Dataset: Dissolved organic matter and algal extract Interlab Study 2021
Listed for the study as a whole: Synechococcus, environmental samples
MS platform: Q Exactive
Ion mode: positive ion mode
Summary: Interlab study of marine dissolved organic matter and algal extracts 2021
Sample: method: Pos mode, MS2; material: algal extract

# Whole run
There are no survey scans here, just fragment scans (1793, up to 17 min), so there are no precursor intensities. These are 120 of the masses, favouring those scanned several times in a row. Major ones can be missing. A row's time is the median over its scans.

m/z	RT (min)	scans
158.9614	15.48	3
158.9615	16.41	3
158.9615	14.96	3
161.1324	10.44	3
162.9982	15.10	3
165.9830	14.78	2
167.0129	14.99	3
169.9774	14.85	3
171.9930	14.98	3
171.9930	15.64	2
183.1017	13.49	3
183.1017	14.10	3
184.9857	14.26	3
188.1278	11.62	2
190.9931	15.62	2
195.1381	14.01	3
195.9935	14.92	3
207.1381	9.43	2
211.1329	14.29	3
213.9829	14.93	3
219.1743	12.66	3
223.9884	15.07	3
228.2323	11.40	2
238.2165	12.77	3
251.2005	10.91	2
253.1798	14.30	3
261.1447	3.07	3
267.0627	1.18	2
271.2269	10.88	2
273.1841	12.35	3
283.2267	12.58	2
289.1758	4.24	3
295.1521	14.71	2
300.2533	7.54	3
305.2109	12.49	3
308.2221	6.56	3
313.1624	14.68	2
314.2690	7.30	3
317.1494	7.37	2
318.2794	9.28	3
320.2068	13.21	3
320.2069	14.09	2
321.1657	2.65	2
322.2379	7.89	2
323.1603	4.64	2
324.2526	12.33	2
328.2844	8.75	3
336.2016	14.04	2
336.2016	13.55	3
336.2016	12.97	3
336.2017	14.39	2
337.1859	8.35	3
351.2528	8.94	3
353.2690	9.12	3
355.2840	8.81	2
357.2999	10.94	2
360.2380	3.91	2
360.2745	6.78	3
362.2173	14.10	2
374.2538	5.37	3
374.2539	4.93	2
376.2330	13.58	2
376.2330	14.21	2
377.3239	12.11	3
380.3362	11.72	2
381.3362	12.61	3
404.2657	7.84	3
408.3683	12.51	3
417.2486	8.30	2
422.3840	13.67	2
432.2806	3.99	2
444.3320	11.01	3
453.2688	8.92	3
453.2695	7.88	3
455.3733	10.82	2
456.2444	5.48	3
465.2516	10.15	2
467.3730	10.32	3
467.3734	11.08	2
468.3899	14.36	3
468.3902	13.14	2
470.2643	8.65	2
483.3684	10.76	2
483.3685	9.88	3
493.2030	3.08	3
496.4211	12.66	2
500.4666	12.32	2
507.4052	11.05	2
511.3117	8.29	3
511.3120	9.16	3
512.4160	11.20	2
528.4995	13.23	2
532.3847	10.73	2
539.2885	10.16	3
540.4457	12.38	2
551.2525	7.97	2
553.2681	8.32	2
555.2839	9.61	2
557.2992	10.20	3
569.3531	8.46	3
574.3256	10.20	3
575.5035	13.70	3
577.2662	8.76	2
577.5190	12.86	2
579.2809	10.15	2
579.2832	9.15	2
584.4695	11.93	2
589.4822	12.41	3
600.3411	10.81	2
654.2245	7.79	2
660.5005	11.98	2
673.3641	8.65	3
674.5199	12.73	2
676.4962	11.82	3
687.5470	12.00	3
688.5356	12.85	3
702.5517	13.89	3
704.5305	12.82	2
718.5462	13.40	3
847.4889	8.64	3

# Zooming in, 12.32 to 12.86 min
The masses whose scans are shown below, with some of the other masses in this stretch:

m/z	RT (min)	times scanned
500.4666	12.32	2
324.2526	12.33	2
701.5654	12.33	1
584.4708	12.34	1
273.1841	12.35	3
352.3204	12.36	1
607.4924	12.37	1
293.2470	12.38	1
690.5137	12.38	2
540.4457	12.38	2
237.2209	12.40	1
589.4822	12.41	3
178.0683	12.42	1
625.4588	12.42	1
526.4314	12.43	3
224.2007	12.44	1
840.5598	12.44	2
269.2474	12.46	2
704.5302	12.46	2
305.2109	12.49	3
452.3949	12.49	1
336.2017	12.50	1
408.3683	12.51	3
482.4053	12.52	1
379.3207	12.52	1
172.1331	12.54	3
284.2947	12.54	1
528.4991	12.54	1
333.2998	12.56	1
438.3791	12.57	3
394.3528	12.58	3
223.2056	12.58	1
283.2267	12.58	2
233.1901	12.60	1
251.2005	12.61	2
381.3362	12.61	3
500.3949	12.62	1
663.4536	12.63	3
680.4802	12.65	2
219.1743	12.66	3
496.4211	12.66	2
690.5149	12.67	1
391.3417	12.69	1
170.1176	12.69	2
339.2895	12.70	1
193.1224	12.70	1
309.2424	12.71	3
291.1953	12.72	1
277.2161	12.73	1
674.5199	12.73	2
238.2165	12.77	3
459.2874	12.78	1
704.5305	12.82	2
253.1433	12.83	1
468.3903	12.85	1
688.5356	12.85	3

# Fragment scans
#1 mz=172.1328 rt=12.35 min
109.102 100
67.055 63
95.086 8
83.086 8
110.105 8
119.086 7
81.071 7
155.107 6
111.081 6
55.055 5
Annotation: Ion formula C9H18NO2+; adduct and structure open. Estimated probability 1.00.
Peak assignments:
  155.107: C9H15O2+
  119.086: C9H11+
  111.081: C7H11O+
  109.102: C8H13+
  95.086: C7H11+
  83.086: C6H11+
  81.071: C6H9+
  67.055: C5H7+
  55.055: C4H7+

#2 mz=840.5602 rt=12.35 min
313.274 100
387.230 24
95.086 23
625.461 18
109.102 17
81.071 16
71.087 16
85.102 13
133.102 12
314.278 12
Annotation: Low-mass fragments fit 109.102 C8H13+, 95.086 C7H11+, 85.102 C6H13+, 81.071 C6H9+, 71.087 C5H11+. No formula scored well. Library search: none.

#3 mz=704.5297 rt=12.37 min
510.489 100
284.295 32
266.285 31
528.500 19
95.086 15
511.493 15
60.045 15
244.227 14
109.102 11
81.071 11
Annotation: Ion formula C38H74NO10+; adduct and structure open.

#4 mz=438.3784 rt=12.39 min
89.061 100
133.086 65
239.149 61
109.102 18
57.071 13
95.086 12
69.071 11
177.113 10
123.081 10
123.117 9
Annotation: Low-mass fragments fit 109.102 C8H13+, 95.086 C7H11+, 89.061 C4H9O2+, 69.071 C5H9+. No formula scored well. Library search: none.

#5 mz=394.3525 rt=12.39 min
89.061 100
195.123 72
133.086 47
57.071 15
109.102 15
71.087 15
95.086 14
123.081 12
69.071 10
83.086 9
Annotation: Ion C21H48NO5+, likely [M+NH4]+ of C21H44O5; structure open. Estimated probability 0.94. Likely class: Organooxygen compounds.
Peak assignments:
  195.123: C8H19O5+
  109.102: C8H13+
  95.086: C7H11+
  83.086: C6H11+
  71.087: C5H11+
  69.071: C5H9+
  57.071: C4H9+

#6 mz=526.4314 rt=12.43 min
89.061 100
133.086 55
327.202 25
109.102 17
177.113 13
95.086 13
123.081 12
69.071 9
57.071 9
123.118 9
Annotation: Ion C27H60NO8+, likely [M+NH4]+ of C27H56O8; structure open. Estimated probability 0.90.
Chance of each structure for C27H56O8 [M+NH4]+:
  CCCCCCCCCCCCCOCCOCCOCCOCCOCCOCCOCCO (27%)
  CC(C)CCCCCCCCCCOCCOCCOCCOCCOCCOCCOCCO (6%)
  something else (67%)
Peak assignments:
  327.202: C14H31O8+
  109.102: C8H13+
  95.086: C7H11+
  69.071: C5H9+
  57.071: C4H9+

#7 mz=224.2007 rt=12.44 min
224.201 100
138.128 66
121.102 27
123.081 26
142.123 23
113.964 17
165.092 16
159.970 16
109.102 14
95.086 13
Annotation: Ion formula probably C14H26NO+. The call may need more than this one scan. Estimated probability 0.84.
Peak assignments:
  224.201: precursor
  142.123: C8H16NO+
  138.128: C9H16N+
  109.102: C8H13+
  95.086: C7H11+

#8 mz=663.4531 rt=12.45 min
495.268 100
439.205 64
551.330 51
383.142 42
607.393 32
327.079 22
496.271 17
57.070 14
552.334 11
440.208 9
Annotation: Level 2: Tris(2,4-di-tert-butylphenyl)phosphate | C42H63O4P | [M+H]+ | CC(C)(C)c1ccc(OP(=O)(Oc2ccc(C(C)(C)C)cc2C(C)(C)C)Oc2ccc(C(C)(C)C)cc2C(C)(C)C)c(C(C)(C)C)c1. Class: Organic acids and derivatives / Organic phosphoric acids and derivatives.
Peak assignments:
  607.393: C38H56O4P+
  551.330: C34H48O4P+
  495.268: C30H40O4P+
  439.205: C26H32O4P+
  383.142: C22H24O4P+
  327.079: C18H16O4P+

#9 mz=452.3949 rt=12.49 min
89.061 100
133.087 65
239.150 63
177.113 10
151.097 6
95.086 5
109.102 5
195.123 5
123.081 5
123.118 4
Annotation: Likely CCCCCCCCCCCCCCOCCOCCOCCOCCOCCO or a close isomer (C24H50O6, [M+NH4]+). Estimated probability 0.73. Likely class: Organooxygen compounds.
Peak assignments:
  239.150: C10H23O6+
  195.123: C8H19O5+
  151.097: C6H15O4+
  109.102: C8H13+
  95.086: C7H11+

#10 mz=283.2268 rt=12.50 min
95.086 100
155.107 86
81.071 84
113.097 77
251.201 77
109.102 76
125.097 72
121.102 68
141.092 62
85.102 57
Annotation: Ion formula C17H31O3+; adduct and structure open. Estimated probability 1.00.
Peak assignments:
  251.201: C16H27O2+
  155.107: C9H15O2+
  141.092: C8H13O2+
  113.097: C7H13O+
  109.102: C8H13+
  95.086: C7H11+
  85.102: C6H13+
  81.071: C6H9+

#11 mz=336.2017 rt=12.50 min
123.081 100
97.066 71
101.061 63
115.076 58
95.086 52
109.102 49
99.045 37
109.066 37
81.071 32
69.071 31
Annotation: Ion formula probably C15H30NO7+. The call may need more than this one scan. Estimated probability 0.60.
Peak assignments:
  115.076: C6H11O2+
  109.102: C8H13+
  109.066: C7H9O+
  101.061: C5H9O2+
  99.045: C5H7O2+
  97.066: C6H9O+
  95.086: C7H11+
  81.071: C6H9+
  69.071: C5H9+

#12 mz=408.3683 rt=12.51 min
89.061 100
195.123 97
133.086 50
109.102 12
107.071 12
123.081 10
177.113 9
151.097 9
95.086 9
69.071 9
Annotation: [M+NH4]+ of C22H46O5; a weak lead is 2-[2-[2-(2-tetradecoxyethoxy)ethoxy]ethoxy]ethanol, CCCCCCCCCCCCCCOCCOCCOCCOCCO or something close to it. Estimated probability 0.60. Likely class: Organooxygen compounds.
Peak assignments:
  195.123: C8H19O5+
  151.097: C6H15O4+
  109.102: C8H13+
  107.071: C4H11O3+
  95.086: C7H11+
  69.071: C5H9+

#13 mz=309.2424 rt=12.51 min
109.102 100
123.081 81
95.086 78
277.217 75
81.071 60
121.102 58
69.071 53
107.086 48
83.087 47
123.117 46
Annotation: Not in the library, but it fragments like FA 18:3;O offset by +14.0157 = +CH2. 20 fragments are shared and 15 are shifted. Formula C19H32O3, [M+H]+. Likely change: one more CH2 (methylated form or homolog). The scaffold is a hypothesis.
Peak assignments:
  277.217: C18H29O2+
  109.102: C8H13+
  107.086: C8H11+
  95.086: C7H11+
  83.087: C6H11+
  81.071: C6H9+
  69.071: C5H9+

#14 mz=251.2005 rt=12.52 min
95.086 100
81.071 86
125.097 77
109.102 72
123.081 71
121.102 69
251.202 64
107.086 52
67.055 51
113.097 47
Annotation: Ion formula C16H27O2+; adduct and structure open. Estimated probability 1.00.
Peak assignments:
  251.202: precursor
  113.097: C7H13O+
  109.102: C8H13+
  107.086: C8H11+
  95.086: C7H11+
  81.071: C6H9+
  67.055: C5H7+

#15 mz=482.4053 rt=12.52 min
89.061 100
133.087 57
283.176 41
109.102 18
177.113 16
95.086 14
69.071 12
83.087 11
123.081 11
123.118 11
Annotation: Ion C25H56NO7+, likely [M+NH4]+ of C25H52O7; structure open. Estimated probability 0.84.
Chance of each structure for C25H52O7 [M+NH4]+:
  CCCCCCCCCCCCCOCCOCCOCCOCCOCCOCCO (13%)
  CCCCCCCCCCCC(C)OCCOCCOCCOCCOCCOCCO (in silico) (7%)
  something else (80%)
Peak assignments:
  283.176: C12H27O7+
  109.102: C8H13+
  95.086: C7H11+
  83.087: C6H11+
  69.071: C5H9+

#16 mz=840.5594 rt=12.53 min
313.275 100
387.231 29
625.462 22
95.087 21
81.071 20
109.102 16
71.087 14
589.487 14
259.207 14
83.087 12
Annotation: Low-mass fragments fit 109.102 C8H13+, 95.087 C7H11+, 83.087 C6H11+, 81.071 C6H9+. No formula scored well. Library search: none.

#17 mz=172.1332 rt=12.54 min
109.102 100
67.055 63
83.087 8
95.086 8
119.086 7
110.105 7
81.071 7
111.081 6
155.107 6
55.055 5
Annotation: Ion formula C9H18NO2+; adduct and structure open. Estimated probability 1.00.
Peak assignments:
  155.107: C9H15O2+
  119.086: C9H11+
  111.081: C7H11O+
  109.102: C8H13+
  95.086: C7H11+
  83.087: C6H11+
  81.071: C6H9+
  67.055: C5H7+
  55.055: C4H7+

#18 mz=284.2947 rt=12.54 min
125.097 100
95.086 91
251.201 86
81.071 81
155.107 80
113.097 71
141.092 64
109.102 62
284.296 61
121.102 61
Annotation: Ion formula C18H38NO+; adduct and structure open. May be an in-source fragment. Estimated probability 0.97.
Peak assignments:
  284.296: precursor
  113.097: C7H13O+
  109.102: C8H13+
  95.086: C7H11+
  81.071: C6H9+

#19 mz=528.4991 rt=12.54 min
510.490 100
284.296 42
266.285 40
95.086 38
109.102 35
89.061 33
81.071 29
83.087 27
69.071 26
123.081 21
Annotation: Ion formula C32H66NO4+; adduct and structure open. Estimated probability 1.00.
Peak assignments:
  510.490: C32H64NO3+
  284.296: C18H38NO+
  266.285: C18H36N+
  109.102: C8H13+
  95.086: C7H11+
  83.087: C6H11+
  81.071: C6H9+
  69.071: C5H9+

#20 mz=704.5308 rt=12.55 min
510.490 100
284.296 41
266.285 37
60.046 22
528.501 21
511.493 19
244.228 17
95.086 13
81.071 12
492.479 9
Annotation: [M+H]+ of C38H73NO10; a weak lead is Alpha-Galactouronosylceramide II, CCCCCCCCCCCCCCCC(O)C(COC1OC(C(=O)O)C(O)C(O)C1O)NC(=O)C(O)CCCCCCCCCCCC or something close to it. Estimated probability 0.69. Likely class: Sphingolipids.
Peak assignments:
  528.501: C32H66NO4+
  510.490: C32H64NO3+
  492.479: C32H62NO2+
  284.296: C18H38NO+
  266.285: C18H36N+
  244.228: C14H30NO2+
  95.086: C7H11+
  81.071: C6H9+
  60.046: C2H6NO+

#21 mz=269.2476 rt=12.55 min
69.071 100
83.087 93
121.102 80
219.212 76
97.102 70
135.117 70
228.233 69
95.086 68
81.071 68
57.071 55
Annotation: Ion formula C17H33O2+; adduct and structure open. Estimated probability 1.00. Likely class: Fatty Acyls.
Chance of each structure for C17H34O3 [M+H-H2O]+:
  methyl 7-hydroxyhexadecanoate, CCCCCCCCCC(O)CCCCCC(=O)OC (7%)
  methyl 10-hydroxyhexadecanoate, CCCCCCC(O)CCCCCCCCC(=O)OC (7%)
  methyl 8-hydroxyhexadecanoate, CCCCCCCCC(O)CCCCCCC(=O)OC (6%)
  methyl 6-hydroxyhexadecanoate, CCCCCCCCCCC(O)CCCCC(=O)OC (5%)
  methyl 9-hydroxyhexadecanoate, CCCCCCCC(O)CCCCCCCC(=O)OC (3%)
  something else (72%)
Peak assignments:
  219.212: C16H27+
  97.102: C7H13+
  95.086: C7H11+
  83.087: C6H11+
  81.071: C6H9+
  69.071: C5H9+
  57.071: C4H9+

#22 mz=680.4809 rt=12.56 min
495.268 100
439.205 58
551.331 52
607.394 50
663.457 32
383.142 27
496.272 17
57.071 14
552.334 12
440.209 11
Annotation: Likely Tris(2,4-di-tert-butylphenyl)phosphate, CC(C)(C)c1ccc(OP(=O)(Oc2ccc(C(C)(C)C)cc2C(C)(C)C)Oc2ccc(C(C)(C)C)cc2C(C)(C)C)c(C(C)(C)C)c1 (C42H63O4P, [M+NH4]+). Estimated probability 0.82. Likely class: Organic phosphoric acids and derivatives.
Chance of each structure for C42H63O4P [M+NH4]+:
  Tris(2,4-di-tert-butylphenyl)phosphate, CC(C)(C)c1ccc(OP(=O)(Oc2ccc(C(C)(C)C)cc2C(C)(C)C)Oc2ccc(C(C)(C)C)cc2C(C)(C)C)c(C(C)(C)C)c1 (82%)
  something else (18%)
Peak assignments:
  663.457: C42H64O4P+
  607.394: C38H56O4P+
  551.331: C34H48O4P+
  495.268: C30H40O4P+
  439.205: C26H32O4P+
  383.142: C22H24O4P+
  57.071: C4H9+ (*C(C)(C)C)

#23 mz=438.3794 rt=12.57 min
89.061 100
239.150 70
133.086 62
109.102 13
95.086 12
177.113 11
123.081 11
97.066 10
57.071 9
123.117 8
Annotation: Ion C23H52NO6+, likely [M+NH4]+ of C23H48O6; structure open. Estimated probability 0.90. Likely class: Organooxygen compounds.
Peak assignments:
  239.150: C10H23O6+
  109.102: C8H13+
  97.066: C6H9O+
  95.086: C7H11+
  57.071: C4H9+

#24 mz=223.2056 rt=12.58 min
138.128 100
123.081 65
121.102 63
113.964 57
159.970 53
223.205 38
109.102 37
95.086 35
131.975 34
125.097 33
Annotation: Low-mass fragments fit 109.102 C8H13+, 95.086 C7H11+. No formula scored well. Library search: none.

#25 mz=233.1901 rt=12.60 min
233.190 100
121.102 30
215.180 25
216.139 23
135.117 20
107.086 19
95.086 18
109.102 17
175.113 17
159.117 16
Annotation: Ion formula C16H25O+; adduct and structure open. Estimated probability 1.00.
Peak assignments:
  233.190: precursor
  215.180: C16H23+
  175.113: C12H15O+
  159.117: C12H15+
  109.102: C8H13+
  107.086: C8H11+
  95.086: C7H11+

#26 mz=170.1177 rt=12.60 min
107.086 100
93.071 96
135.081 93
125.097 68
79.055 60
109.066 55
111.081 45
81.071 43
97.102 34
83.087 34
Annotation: Ion formula C9H16NO2+; adduct and structure open. Estimated probability 1.00.
Peak assignments:
  135.081: C9H11O+
  111.081: C7H11O+
  109.066: C7H9O+
  107.086: C8H11+
  97.102: C7H13+
  93.071: C7H9+
  83.087: C6H11+
  81.071: C6H9+
  79.055: C6H7+

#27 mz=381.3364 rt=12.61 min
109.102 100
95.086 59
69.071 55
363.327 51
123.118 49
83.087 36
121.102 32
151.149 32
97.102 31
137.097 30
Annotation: Level 3: related to FA 22:1, with +C2H2O (+42.0106 Da). (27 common, 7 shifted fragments) Formula C24H44O3, [M+H]+. Treat the relationship as a lead only.
Peak assignments:
  363.327: C24H43O2+
  151.149: C11H19+
  109.102: C8H13+
  97.102: C7H13+
  95.086: C7H11+
  83.087: C6H11+
  69.071: C5H9+

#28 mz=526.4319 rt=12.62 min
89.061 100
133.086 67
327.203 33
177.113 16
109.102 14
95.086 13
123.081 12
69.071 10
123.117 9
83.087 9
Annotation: Ion C27H60NO8+, likely [M+NH4]+ of C27H56O8; structure open. Estimated probability 0.91. Likely class: Organooxygen compounds.
Chance of each structure for C27H56O8 [M+NH4]+:
  CCCCCCCCCCCCCOCCOCCOCCOCCOCCOCCOCCO (19%)
  CCCCCCCCCCCC(C)OCCOCCOCCOCCOCCOCCOCCO (in silico) (10%)
  something else (71%)
Peak assignments:
  327.203: C14H31O8+
  109.102: C8H13+
  95.086: C7H11+
  83.087: C6H11+
  69.071: C5H9+

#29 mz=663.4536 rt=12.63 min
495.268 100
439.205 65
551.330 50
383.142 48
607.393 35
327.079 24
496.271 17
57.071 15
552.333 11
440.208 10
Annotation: C42H63O4P, seen as [M+H]+. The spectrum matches Tris(2,4-di-tert-butylphenyl)phosphate, CC(C)(C)c1ccc(OP(=O)(Oc2ccc(C(C)(C)C)cc2C(C)(C)C)Oc2ccc(C(C)(C)C)cc2C(C)(C)C)c(C(C)(C)C)c1 (MSI level 2). Belongs to Organic acids and derivatives / Organic phosphoric acids and derivatives.
Peak assignments:
  607.393: C38H56O4P+
  551.330: C34H48O4P+
  495.268: C30H40O4P+
  439.205: C26H32O4P+
  383.142: C22H24O4P+

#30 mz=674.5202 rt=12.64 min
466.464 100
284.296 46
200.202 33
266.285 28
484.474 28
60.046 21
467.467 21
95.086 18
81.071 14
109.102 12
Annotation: Ion C37H72NO9+, likely [M+H]+ of C37H71NO9; structure open. Estimated probability 0.93. Likely class: Sphingolipids.
Peak assignments:
  484.474: C30H62NO3+
  466.464: C30H60NO2+
  284.296: C18H38NO+
  266.285: C18H36N+
  200.202: C12H26NO+
  109.102: C8H13+
  95.086: C7H11+
  81.071: C6H9+
  60.046: C2H6NO+

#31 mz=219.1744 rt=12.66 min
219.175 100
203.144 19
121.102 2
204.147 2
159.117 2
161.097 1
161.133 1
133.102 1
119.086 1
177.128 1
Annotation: Ion formula C15H23O+; adduct and structure open. Estimated probability 1.00.
Peak assignments:
  219.175: precursor
  203.144: C14H19O+
  177.128: C12H17O+
  161.133: C12H17+
  161.097: C11H13O+
  159.117: C12H15+
  119.086: C9H11+

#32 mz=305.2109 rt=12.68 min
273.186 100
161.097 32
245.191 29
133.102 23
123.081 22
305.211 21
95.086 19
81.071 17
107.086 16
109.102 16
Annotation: Ion formula C19H29O3+; adduct and structure open. Estimated probability 1.00.
Chance of each structure for C19H28O3 [M+H]+:
  CCC=CC=C1C(=O)C=CC1CCCCCCCC(=O)OC (20%)
  something else (80%)
Peak assignments:
  305.211: precursor
  273.186: C18H25O2+
  245.191: C17H25O+
  161.097: C11H13O+
  109.102: C8H13+
  107.086: C8H11+
  95.086: C7H11+
  81.071: C6H9+

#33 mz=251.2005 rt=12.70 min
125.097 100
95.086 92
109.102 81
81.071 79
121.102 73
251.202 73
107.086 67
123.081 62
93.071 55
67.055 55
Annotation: Ion formula C16H27O2+; adduct and structure open. Estimated probability 1.00.
Peak assignments:
  251.202: precursor
  109.102: C8H13+
  107.086: C8H11+
  95.086: C7H11+
  93.071: C7H9+
  81.071: C6H9+
  67.055: C5H7+

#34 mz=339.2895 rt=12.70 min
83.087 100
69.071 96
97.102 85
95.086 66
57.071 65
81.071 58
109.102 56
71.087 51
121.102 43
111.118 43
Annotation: Ion formula C21H39O3+; adduct and structure open. Estimated probability 1.00. Likely class: Glycerolipids.
Peak assignments:
  111.118: C8H15+
  109.102: C8H13+
  97.102: C7H13+
  95.086: C7H11+
  83.087: C6H11+
  81.071: C6H9+
  71.087: C5H11+
  69.071: C5H9+
  57.071: C4H9+

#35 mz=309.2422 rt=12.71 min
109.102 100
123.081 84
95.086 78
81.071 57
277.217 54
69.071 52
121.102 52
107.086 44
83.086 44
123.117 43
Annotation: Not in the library, but it fragments like 5-(1,2,4a,5-tetramethyl-7-oxo-3,4,8,8a-tetrahydro-2H-naphthalen-1-yl)-3-methylpentanoic acid (CC1=CC(=O)CC2C1(C)CCC(C)C2(C)CCC(C)CC(=O)O) offset by -12.0000 = -C. (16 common, 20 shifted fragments) So [M+H]+ of C19H32O3. The scaffold is a hypothesis.
Peak assignments:
  109.102: C8H13+
  107.086: C8H11+
  95.086: C7H11+
  83.086: C6H11+
  81.071: C6H9+
  69.071: C5H9+

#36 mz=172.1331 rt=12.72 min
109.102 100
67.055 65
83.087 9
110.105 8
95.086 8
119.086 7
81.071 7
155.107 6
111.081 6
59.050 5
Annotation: Ion formula C9H18NO2+; adduct and structure open. Estimated probability 1.00.
Peak assignments:
  155.107: C9H15O2+
  119.086: C9H11+
  111.081: C7H11O+
  109.102: C8H13+
  95.086: C7H11+
  83.087: C6H11+
  81.071: C6H9+
  67.055: C5H7+
  59.050: C3H7O+

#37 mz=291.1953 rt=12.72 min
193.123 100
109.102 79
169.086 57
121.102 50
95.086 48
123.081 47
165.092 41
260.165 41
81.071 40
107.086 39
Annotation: Ion formula C18H27O3+; adduct and structure open. Estimated probability 1.00.
Peak assignments:
  193.123: C12H17O2+
  169.086: C9H13O3+
  165.092: C10H13O2+
  109.102: C8H13+
  107.086: C8H11+
  95.086: C7H11+
  81.071: C6H9+

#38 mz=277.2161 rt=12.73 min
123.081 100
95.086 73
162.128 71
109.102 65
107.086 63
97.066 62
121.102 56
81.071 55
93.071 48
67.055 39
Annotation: Ion formula C18H29O2+; adduct and structure open. Estimated probability 1.00.
Peak assignments:
  109.102: C8H13+
  107.086: C8H11+
  97.066: C6H9O+
  95.086: C7H11+
  93.071: C7H9+
  81.071: C6H9+
  67.055: C5H7+

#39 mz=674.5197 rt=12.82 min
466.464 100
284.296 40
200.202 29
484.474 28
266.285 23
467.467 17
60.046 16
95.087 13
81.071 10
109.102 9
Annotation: Ion C37H72NO9+, likely [M+H]+ of C37H71NO9; structure open. Estimated probability 0.94. Likely class: Sphingolipids.
Peak assignments:
  484.474: C30H62NO3+
  466.464: C30H60NO2+
  284.296: C18H38NO+
  266.285: C18H36N+
  200.202: C12H26NO+
  109.102: C8H13+
  95.087: C7H11+
  81.071: C6H9+
  60.046: C2H6NO+

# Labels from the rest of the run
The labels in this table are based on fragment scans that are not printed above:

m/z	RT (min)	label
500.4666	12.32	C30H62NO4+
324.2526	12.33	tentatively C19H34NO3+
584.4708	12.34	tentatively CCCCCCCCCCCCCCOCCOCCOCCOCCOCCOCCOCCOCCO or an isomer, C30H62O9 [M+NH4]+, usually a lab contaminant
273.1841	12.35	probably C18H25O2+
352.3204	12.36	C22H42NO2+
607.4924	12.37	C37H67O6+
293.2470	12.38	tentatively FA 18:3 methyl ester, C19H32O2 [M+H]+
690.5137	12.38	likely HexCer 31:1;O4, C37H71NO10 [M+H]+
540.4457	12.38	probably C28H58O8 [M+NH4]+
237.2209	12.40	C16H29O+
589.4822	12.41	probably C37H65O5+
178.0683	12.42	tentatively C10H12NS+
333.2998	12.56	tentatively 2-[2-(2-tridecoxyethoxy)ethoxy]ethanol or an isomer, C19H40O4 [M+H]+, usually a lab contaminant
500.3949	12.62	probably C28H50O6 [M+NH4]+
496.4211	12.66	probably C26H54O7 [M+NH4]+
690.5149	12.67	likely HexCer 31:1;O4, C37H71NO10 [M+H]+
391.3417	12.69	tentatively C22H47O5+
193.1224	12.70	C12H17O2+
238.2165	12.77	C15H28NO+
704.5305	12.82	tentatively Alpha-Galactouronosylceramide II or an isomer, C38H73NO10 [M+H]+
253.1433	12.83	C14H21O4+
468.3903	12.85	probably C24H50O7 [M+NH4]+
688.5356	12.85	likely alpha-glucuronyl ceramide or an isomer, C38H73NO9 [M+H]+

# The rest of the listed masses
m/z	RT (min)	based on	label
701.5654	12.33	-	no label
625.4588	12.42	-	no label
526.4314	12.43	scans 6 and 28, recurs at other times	probably C27H56O8 [M+NH4]+ (perhaps background, or a peak's tail)
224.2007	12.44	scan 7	tentatively C14H26NO+
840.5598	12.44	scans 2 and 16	no label
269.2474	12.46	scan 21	C17H33O2+
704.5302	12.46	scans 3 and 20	tentatively Alpha-Galactouronosylceramide II or an isomer, C38H73NO10 [M+H]+
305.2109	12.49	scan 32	C19H29O3+
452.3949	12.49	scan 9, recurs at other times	likely CCCCCCCCCCCCCCOCCOCCOCCOCCOCCO or an isomer, C24H50O6 [M+NH4]+, usually a lab contaminant (perhaps background, or a peak's tail)
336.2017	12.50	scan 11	tentatively C15H30NO7+
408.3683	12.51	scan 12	tentatively 2-[2-[2-(2-tetradecoxyethoxy)ethoxy]ethoxy]ethanol or an isomer, C22H46O5 [M+NH4]+, usually a lab contaminant
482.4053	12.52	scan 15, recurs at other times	probably C25H52O7 [M+NH4]+ (perhaps background, or a peak's tail)
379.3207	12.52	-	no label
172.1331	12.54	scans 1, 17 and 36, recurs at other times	C9H18NO2+ (perhaps background, or a peak's tail)
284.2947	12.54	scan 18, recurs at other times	C18H38NO+ (perhaps background, or a peak's tail)
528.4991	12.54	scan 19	C32H66NO4+
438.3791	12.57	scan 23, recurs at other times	probably C23H48O6 [M+NH4]+ (perhaps background, or a peak's tail)
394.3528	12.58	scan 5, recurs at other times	probably C21H44O5 [M+NH4]+ (perhaps background, or a peak's tail)
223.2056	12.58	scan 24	no label
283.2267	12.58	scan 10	C17H31O3+
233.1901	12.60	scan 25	C16H25O+
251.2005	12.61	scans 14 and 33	C16H27O2+
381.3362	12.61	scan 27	probably C24H44O3 [M+H]+
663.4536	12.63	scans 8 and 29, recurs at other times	putatively Tris(2,4-di-tert-butylphenyl)phosphate, C42H63O4P [M+H]+, usually a lab contaminant (perhaps background, or a peak's tail)
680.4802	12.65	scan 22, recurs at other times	likely Tris(2,4-di-tert-butylphenyl)phosphate, C42H63O4P [M+NH4]+, usually a lab contaminant (perhaps background, or a peak's tail)
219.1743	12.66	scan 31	C15H23O+
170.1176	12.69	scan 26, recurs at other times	C9H16NO2+ (perhaps background, or a peak's tail)
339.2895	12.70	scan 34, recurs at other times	C21H39O3+ (perhaps background, or a peak's tail)
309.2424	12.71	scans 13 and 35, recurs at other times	probably C19H32O3 [M+H]+ (perhaps background, or a peak's tail)
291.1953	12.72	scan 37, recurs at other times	C18H27O3+ (perhaps background, or a peak's tail)
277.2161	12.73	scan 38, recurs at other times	C18H29O2+ (perhaps background, or a peak's tail)
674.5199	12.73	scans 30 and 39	probably C37H71NO9 [M+H]+
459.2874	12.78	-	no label